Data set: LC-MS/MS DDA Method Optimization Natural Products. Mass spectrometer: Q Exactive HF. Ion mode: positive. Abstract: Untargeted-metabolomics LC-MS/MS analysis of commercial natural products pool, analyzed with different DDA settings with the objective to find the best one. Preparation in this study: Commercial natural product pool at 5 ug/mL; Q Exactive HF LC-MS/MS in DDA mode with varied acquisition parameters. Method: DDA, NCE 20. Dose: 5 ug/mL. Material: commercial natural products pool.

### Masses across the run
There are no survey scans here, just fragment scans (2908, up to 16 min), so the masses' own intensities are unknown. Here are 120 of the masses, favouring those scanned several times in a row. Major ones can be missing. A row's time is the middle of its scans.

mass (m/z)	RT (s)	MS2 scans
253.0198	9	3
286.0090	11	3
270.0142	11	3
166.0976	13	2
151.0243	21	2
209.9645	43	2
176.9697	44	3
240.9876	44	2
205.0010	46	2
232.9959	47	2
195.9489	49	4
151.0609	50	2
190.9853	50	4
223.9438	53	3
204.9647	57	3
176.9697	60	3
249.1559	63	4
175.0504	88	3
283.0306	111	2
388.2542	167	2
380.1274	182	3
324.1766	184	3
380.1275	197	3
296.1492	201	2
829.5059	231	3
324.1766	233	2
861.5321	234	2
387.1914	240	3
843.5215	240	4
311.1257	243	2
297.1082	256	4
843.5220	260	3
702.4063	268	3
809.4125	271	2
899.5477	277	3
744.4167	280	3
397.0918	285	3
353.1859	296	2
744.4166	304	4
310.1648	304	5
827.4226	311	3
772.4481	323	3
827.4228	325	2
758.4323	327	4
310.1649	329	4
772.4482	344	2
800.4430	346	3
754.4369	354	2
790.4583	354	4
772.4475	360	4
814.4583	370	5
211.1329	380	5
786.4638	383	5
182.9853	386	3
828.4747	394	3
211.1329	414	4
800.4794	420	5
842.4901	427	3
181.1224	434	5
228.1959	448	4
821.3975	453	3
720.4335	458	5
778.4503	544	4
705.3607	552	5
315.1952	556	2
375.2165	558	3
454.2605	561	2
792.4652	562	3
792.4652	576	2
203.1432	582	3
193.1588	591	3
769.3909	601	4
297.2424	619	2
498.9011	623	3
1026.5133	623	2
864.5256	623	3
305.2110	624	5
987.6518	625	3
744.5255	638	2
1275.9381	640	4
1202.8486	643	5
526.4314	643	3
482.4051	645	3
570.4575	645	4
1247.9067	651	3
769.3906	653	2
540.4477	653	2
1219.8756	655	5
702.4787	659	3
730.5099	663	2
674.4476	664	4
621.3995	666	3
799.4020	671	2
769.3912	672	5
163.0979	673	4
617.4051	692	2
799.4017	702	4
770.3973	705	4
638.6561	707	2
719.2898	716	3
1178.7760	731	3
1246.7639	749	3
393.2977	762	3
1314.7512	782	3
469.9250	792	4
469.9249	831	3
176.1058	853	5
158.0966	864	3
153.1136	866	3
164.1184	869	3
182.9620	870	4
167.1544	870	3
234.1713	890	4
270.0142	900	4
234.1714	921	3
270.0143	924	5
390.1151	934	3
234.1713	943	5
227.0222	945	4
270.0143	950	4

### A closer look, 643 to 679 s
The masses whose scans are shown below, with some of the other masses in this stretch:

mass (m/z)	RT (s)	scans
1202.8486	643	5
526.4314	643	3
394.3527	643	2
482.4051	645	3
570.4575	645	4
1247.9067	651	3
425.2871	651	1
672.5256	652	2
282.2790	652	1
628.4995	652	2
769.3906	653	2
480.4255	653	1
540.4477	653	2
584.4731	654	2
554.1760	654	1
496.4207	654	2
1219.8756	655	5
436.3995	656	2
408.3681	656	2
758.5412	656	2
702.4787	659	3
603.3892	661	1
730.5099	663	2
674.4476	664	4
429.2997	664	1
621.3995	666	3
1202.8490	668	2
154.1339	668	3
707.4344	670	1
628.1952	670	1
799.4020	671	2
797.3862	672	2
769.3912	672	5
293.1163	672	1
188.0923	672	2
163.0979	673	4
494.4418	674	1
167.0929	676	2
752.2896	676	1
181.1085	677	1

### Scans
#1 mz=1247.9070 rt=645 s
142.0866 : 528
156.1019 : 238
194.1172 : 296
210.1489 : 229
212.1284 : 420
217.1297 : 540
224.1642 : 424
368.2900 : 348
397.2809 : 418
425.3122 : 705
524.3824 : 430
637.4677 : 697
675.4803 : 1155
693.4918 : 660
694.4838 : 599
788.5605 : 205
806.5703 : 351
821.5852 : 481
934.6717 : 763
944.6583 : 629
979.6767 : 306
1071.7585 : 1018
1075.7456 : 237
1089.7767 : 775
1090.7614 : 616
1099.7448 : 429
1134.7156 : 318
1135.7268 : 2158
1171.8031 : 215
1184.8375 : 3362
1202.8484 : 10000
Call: [M+NH4]+ of C64H115N11O12; a weak lead is CC=CCC(C)C(O)C1C(=O)NC(CC)C(=O)N(C)CC(=O)N(C)C(CC(C)C)C(=O)NC(C(C)C)C(=O)N(C)C(CC(C)C)C(=O)N(CC)C(C)C(=O)NC(C)C(=O)N(C)C(CC(C)C)C(=O)N(C)C(CC(C)C)C(=O)N(C)C(C(C)C)C(=O)N1C or something close to it.
Peak formulas, by exact mass: m/z 1202.8484 C62H112N11O12+ | m/z 1184.8375 C62H110N11O11+ | m/z 1090.7614 C55H100N11O11+ | m/z 944.6583 C53H90N3O11+ | m/z 224.1642 C13H22NO2+ | m/z 217.1297 C8H17N4O3+ | m/z 212.1284 C11H18NO3+ | m/z 142.0866 C7H12NO2+

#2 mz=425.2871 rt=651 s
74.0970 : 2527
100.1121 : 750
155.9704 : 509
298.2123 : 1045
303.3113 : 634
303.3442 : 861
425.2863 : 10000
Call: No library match. Formula: undetermined. Small ions: 100.1121 C6H14N+, 74.0970 C4H12N+.

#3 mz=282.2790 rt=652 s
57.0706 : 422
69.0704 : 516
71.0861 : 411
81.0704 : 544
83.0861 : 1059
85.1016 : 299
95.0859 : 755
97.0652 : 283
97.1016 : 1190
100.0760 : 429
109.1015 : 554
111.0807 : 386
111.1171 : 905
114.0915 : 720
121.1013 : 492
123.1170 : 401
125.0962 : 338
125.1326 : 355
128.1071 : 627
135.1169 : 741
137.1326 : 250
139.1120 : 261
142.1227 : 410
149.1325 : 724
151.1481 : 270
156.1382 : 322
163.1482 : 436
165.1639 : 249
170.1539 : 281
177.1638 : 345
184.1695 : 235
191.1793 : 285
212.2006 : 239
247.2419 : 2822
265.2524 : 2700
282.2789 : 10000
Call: Tentatively the lipid FA 18:1 amide (C18H35NO, [M+H]+).
Peak formulas, by exact mass: m/z 282.2789 C18H36NO+ (precursor) | m/z 265.2524 C18H33O+ | m/z 247.2419 C18H31+ | m/z 212.2006 C13H26NO+ | m/z 184.1695 C11H22NO+ | m/z 170.1539 C10H20NO+ | m/z 165.1639 C12H21+ | m/z 156.1382 C9H18NO+ | m/z 151.1481 C11H19+ | m/z 149.1325 C11H17+ | m/z 142.1227 C8H16NO+ | m/z 139.1120 C9H15O+ | m/z 137.1326 C10H17+ | m/z 135.1169 C10H15+ | m/z 128.1071 C7H14NO+ | m/z 125.1326 C9H17+ | m/z 125.0962 C8H13O+ | m/z 123.1170 C9H15+ | m/z 121.1013 C9H13+ | m/z 114.0915 C6H12NO+ | m/z 111.1171 C8H15+ | m/z 111.0807 C7H11O+ | m/z 109.1015 C8H13+ | m/z 100.0760 C5H10NO+ | m/z 97.1016 C7H13+ | m/z 97.0652 C6H9O+ | m/z 95.0859 C7H11+ | m/z 85.1016 C6H13+ | m/z 83.0861 C6H11+ | m/z 81.0704 C6H9+ | m/z 71.0861 C5H11+ | m/z 69.0704 C5H9+ | m/z 57.0706 C4H9+

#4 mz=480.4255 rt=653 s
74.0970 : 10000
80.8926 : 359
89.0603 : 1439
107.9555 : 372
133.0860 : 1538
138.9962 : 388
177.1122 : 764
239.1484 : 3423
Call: Tentative composition C26H58NO6+.
Peak formulas, by exact mass: m/z 239.1484 C10H23O6+

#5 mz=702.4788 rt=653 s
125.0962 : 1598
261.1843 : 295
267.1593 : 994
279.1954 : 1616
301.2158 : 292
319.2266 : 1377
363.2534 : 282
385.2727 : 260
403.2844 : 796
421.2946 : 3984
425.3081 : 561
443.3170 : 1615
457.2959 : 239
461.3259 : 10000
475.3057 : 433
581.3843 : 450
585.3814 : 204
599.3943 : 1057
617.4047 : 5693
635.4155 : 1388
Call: The ion is C37H68NO11+.
Peak formulas, by exact mass: m/z 635.4155 C36H59O9+ | m/z 617.4047 C36H57O8+ | m/z 599.3943 C36H55O7+ | m/z 421.2946 C25H41O5+ | m/z 319.2266 C20H31O3+ | m/z 279.1954 C17H27O3+ | m/z 267.1593 C15H23O4+ | m/z 125.0962 C8H13O+

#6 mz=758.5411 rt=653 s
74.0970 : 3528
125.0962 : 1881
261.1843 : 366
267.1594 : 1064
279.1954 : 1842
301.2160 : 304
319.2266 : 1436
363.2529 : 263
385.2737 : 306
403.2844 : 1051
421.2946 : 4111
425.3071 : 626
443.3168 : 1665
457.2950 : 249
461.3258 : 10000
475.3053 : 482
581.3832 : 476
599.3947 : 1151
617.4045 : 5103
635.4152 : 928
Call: The ion is C41H76NO11+. This scan alone may not settle the call. Much of the strong signal is not assigned to this ion.

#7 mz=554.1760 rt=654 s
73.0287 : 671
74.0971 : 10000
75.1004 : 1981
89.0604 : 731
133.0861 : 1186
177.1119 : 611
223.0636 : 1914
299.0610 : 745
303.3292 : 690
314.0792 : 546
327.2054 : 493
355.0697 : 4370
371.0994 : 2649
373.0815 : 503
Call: Reads as siloxane background ion.

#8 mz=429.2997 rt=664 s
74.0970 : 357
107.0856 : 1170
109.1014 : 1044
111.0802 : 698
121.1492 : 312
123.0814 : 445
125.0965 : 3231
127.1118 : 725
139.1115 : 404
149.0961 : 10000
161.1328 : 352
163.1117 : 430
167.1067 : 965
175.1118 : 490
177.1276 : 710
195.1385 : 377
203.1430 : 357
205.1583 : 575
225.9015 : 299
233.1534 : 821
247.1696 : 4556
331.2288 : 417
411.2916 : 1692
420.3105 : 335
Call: The ion is C27H41O4+.
Peak formulas, by exact mass: m/z 247.1696 C16H23O2+ | m/z 233.1534 C15H21O2+ | m/z 205.1583 C14H21O+ | m/z 177.1276 C12H17O+ | m/z 175.1118 C12H15O+ | m/z 167.1067 C10H15O2+ | m/z 163.1117 C11H15O+ | m/z 149.0961 C10H13O+ | m/z 139.1115 C9H15O+ | m/z 127.1118 C8H15O+ | m/z 125.0965 C8H13O+ | m/z 123.0814 C8H11O+ | m/z 111.0802 C7H11O+ | m/z 109.1014 C8H13+ | m/z 107.0856 C8H11+

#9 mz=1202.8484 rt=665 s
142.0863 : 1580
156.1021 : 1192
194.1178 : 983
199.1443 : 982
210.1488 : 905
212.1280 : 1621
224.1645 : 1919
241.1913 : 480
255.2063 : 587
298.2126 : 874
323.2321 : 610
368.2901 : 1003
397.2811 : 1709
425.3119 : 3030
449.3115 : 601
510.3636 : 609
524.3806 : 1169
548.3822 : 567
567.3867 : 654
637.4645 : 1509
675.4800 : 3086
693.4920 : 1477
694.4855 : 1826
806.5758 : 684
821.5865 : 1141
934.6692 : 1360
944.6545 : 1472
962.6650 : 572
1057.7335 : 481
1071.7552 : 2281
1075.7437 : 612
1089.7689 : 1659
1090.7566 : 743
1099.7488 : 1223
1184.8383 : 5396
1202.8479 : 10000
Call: The ion is C62H112N11O12+.
Peak formulas, by exact mass: m/z 1202.8479 C62H112N11O12+ (precursor) | m/z 1184.8383 C62H110N11O11+ | m/z 1099.7488 C57H99N10O11+ | m/z 962.6650 C49H88N9O10+ | m/z 944.6545 C49H86N9O9+ | m/z 510.3636 C25H52NO9+ | m/z 323.2321 C16H29N5O2+• | m/z 298.2126 C15H28N3O3+ | m/z 255.2063 C14H27N2O2+ | m/z 241.1913 C13H25N2O2+ | m/z 224.1645 C13H22NO2+ | m/z 212.1280 C11H18NO3+ | m/z 210.1488 C12H20NO2+ | m/z 199.1443 C10H19N2O2+ | m/z 194.1178 C11H16NO2+ | m/z 156.1021 C8H14NO2+ | m/z 142.0863 C7H12NO2+

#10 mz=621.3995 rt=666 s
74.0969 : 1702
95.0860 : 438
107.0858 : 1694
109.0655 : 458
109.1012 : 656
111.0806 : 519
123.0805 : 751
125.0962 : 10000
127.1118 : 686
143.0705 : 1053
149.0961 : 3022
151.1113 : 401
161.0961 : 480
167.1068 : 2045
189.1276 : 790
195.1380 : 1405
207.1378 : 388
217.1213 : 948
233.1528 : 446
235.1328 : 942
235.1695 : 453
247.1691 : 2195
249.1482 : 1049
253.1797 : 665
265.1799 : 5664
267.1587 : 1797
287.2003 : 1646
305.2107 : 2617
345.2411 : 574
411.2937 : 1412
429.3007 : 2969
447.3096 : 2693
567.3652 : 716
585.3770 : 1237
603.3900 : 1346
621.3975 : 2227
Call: The ion is C35H57O9+.
Peak formulas, by exact mass: m/z 621.3975 C35H57O9+ (precursor) | m/z 603.3900 C35H55O8+ | m/z 429.3007 C27H41O4+ | m/z 305.2107 C19H29O3+ | m/z 287.2003 C19H27O2+ | m/z 267.1587 C15H23O4+ | m/z 265.1799 C16H25O3+ | m/z 253.1797 C15H25O3+ | m/z 249.1482 C15H21O3+ | m/z 247.1691 C16H23O2+ | m/z 235.1695 C15H23O2+ | m/z 235.1328 C14H19O3+ | m/z 195.1380 C12H19O2+ | m/z 189.1276 C13H17O+ | m/z 167.1068 C10H15O2+ | m/z 161.0961 C11H13O+ | m/z 151.1113 C10H15O+ | m/z 149.0961 C10H13O+ | m/z 143.0705 C7H11O3+ | m/z 127.1118 C8H15O+ | m/z 125.0962 C8H13O+ | m/z 123.0805 C8H11O+ | m/z 111.0806 C7H11O+ | m/z 109.1012 C8H13+ | m/z 109.0655 C7H9O+ | m/z 107.0858 C8H11+ | m/z 95.0860 C7H11+

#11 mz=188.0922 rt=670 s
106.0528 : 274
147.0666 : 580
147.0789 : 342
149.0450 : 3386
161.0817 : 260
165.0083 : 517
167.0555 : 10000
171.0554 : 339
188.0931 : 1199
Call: Reads as siloxane background ion.

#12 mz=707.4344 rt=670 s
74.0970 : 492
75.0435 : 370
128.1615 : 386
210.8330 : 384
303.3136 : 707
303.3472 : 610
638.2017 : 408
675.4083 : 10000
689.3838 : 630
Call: Ion C37H64NaO11+, likely [M+Na]+ of C37H64O11; structure open. Class: Fatty Acyls. This scan alone may not settle the call.
Peak formulas, by exact mass: m/z 675.4083 C36H60NaO10+

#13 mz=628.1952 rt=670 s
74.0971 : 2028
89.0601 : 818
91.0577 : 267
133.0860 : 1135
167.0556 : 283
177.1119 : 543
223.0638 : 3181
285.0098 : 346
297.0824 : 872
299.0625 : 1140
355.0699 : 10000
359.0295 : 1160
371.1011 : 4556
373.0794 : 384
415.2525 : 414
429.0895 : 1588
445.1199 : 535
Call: Reads as siloxane background ion.

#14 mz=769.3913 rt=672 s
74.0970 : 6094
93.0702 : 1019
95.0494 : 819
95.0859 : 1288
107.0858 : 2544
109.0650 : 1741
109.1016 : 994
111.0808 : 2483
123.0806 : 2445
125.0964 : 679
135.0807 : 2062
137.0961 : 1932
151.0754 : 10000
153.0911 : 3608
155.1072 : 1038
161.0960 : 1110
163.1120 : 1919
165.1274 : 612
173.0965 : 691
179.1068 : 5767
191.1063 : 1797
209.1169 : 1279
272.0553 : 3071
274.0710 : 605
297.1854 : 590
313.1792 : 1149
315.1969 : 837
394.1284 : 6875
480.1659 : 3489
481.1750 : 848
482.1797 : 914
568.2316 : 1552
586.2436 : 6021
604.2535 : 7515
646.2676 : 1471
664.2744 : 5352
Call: Ion C41H57N2O12+, likely [M+H]+ of C41H56N2O12; structure open. This scan alone may not settle the call.
Peak formulas, by exact mass: m/z 604.2535 C31H40O12+• | m/z 568.2316 C31H36O10+• | m/z 480.1659 C26H26NO8+ | m/z 394.1284 C22H20NO6+ | m/z 313.1792 C20H25O3+ | m/z 297.1854 C20H25O2+ | m/z 274.0710 C14H12NO5+ | m/z 272.0553 C14H10NO5+ | m/z 209.1169 C12H17O3+ | m/z 191.1063 C12H15O2+ | m/z 179.1068 C11H15O2+ | m/z 173.0965 C12H13O+ | m/z 165.1274 C11H17O+ | m/z 163.1120 C11H15O+ | m/z 161.0960 C11H13O+ | m/z 155.1072 C9H15O2+ | m/z 153.0911 C9H13O2+ | m/z 151.0754 C9H11O2+ | m/z 137.0961 C9H13O+ | m/z 135.0807 C9H11O+ | m/z 125.0964 C8H13O+ | m/z 123.0806 C8H11O+ | m/z 111.0808 C7H11O+ | m/z 109.1016 C8H13+ | m/z 109.0650 C7H9O+ | m/z 107.0858 C8H11+ | m/z 95.0859 C7H11+ | m/z 95.0494 C6H7O+ | m/z 93.0702 C7H9+ | m/z 74.0970 C4H12N+
Possible structures for C41H56N2O12 [M+H]+ (probability): CCN(CC)C(=O)COc1cc2c(O)c3c(O)c(C)c4c(c13)C(=O)C(C)(OC=CC(OC)C(C)C(O)C(C)C(O)C(C)C(O)C(C)C=CC=C(C)C(=O)N2)O4, p=21% | CCCNCc1c2c(O)c3c(O)c(C)c4c(c3c1O)C(=O)C(C)(OC=CC(OC)C(C)C(OC(C)=O)C(C)C(O)C(C)C(O)C(C)C=CC=C(C)C(=O)N2)O4, p=5% | none of these, p=74%

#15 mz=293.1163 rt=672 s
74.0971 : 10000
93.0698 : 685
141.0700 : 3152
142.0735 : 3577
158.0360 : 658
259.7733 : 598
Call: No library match. Formula: undetermined. Small ions: 141.0700 C11H9+, 93.0698 C7H9+.

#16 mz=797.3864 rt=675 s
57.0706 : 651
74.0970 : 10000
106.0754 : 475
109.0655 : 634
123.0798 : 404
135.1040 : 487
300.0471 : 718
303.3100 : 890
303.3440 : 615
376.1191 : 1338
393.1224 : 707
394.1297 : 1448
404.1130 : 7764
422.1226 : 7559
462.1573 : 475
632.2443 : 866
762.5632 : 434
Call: Ion C42H57N2O13+, likely [M+H]+ of C42H56N2O13; structure open. This scan alone may not settle the call.
Peak formulas, by exact mass: m/z 404.1130 C23H18NO6+ | m/z 394.1297 C22H20NO6+ | m/z 376.1191 C22H18NO5+ | m/z 123.0798 C8H11O+ | m/z 109.0655 C7H9O+ | m/z 74.0970 C4H12N+ | m/z 57.0706 C4H9+

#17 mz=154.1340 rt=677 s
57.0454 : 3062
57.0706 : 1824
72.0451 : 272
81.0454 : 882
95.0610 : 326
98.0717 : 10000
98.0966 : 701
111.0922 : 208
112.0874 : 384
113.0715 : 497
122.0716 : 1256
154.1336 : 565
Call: Ion C8H16N3+, likely [M+H]+ of C8H15N3; structure open.
Peak formulas, by exact mass: m/z 154.1336 C8H16N3+ (precursor) | m/z 98.0966 C6H12N+ | m/z 98.0717 C4H8N3+ | m/z 81.0454 C4H5N2+ | m/z 57.0706 C4H9+ | m/z 57.0454 C2H5N2+

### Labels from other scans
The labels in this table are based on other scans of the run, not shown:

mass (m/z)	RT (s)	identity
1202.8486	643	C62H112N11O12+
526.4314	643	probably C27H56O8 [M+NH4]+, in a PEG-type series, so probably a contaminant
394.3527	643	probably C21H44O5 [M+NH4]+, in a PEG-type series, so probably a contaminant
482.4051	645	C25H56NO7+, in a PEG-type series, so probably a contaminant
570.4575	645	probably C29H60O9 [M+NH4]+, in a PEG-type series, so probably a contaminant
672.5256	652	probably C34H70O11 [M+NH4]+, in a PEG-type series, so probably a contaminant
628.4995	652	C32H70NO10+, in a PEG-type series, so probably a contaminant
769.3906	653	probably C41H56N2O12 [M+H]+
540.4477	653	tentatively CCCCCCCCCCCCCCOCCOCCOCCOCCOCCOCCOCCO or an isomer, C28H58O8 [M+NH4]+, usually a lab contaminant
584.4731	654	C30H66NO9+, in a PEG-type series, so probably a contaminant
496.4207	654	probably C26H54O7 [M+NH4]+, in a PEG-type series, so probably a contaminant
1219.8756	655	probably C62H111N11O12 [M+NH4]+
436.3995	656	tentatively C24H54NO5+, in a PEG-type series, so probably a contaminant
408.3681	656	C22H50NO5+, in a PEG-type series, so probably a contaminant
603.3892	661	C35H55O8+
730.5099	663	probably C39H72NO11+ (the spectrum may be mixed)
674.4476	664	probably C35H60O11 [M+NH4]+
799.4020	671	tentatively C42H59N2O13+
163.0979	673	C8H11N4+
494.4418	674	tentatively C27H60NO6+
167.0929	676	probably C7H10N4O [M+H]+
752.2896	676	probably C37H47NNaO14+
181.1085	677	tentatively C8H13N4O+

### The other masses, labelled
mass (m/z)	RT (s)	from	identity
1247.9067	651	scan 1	tentatively CC=CCC(C)C(O)C1C(=O)NC(CC)C(=O)N(C)CC(=O)N(C)C(CC(C)C)C(=O)NC(C(C)C)C(=O)N(C)C(CC(C)C)C(=O)N(CC)C(C)C(=O)NC(C)C(=O)N(C)C(CC(C)C)C(=O)N(C)C(CC(C)C)C(=O)N(C)C(C(C)C)C(=O)N1C or an isomer, C64H115N11O12 [M+NH4]+
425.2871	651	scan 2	not assigned
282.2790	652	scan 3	tentatively FA 18:1 amide, C18H35NO [M+H]+, usually a lab contaminant
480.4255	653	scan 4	tentatively C26H58NO6+, in a PEG-type series, so probably a contaminant
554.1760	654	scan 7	probably a siloxane background ion
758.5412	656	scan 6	probably C41H76NO11+ (the spectrum may be mixed)
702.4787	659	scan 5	C37H68NO11+
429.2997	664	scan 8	C27H41O4+
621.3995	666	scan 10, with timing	probably [M+H-2H2O]+ of the molecule that gives 674.4476 (C35H60O11)
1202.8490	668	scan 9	C62H112N11O12+
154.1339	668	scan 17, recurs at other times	probably C8H15N3 [M+H]+ (perhaps background, or a peak's tail)
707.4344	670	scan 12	probably C37H64O11 [M+Na]+
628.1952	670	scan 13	probably a siloxane background ion
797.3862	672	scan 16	probably C42H56N2O13 [M+H]+
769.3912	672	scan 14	probably C41H56N2O12 [M+H]+
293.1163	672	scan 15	not assigned
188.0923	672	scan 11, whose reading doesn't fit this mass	not assigned

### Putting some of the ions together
- At 664 s, 2 masses probably come from one molecule, C35H60O11: 674.4476 [M+NH4]+ and 621.3995 [M+H-2H2O]+.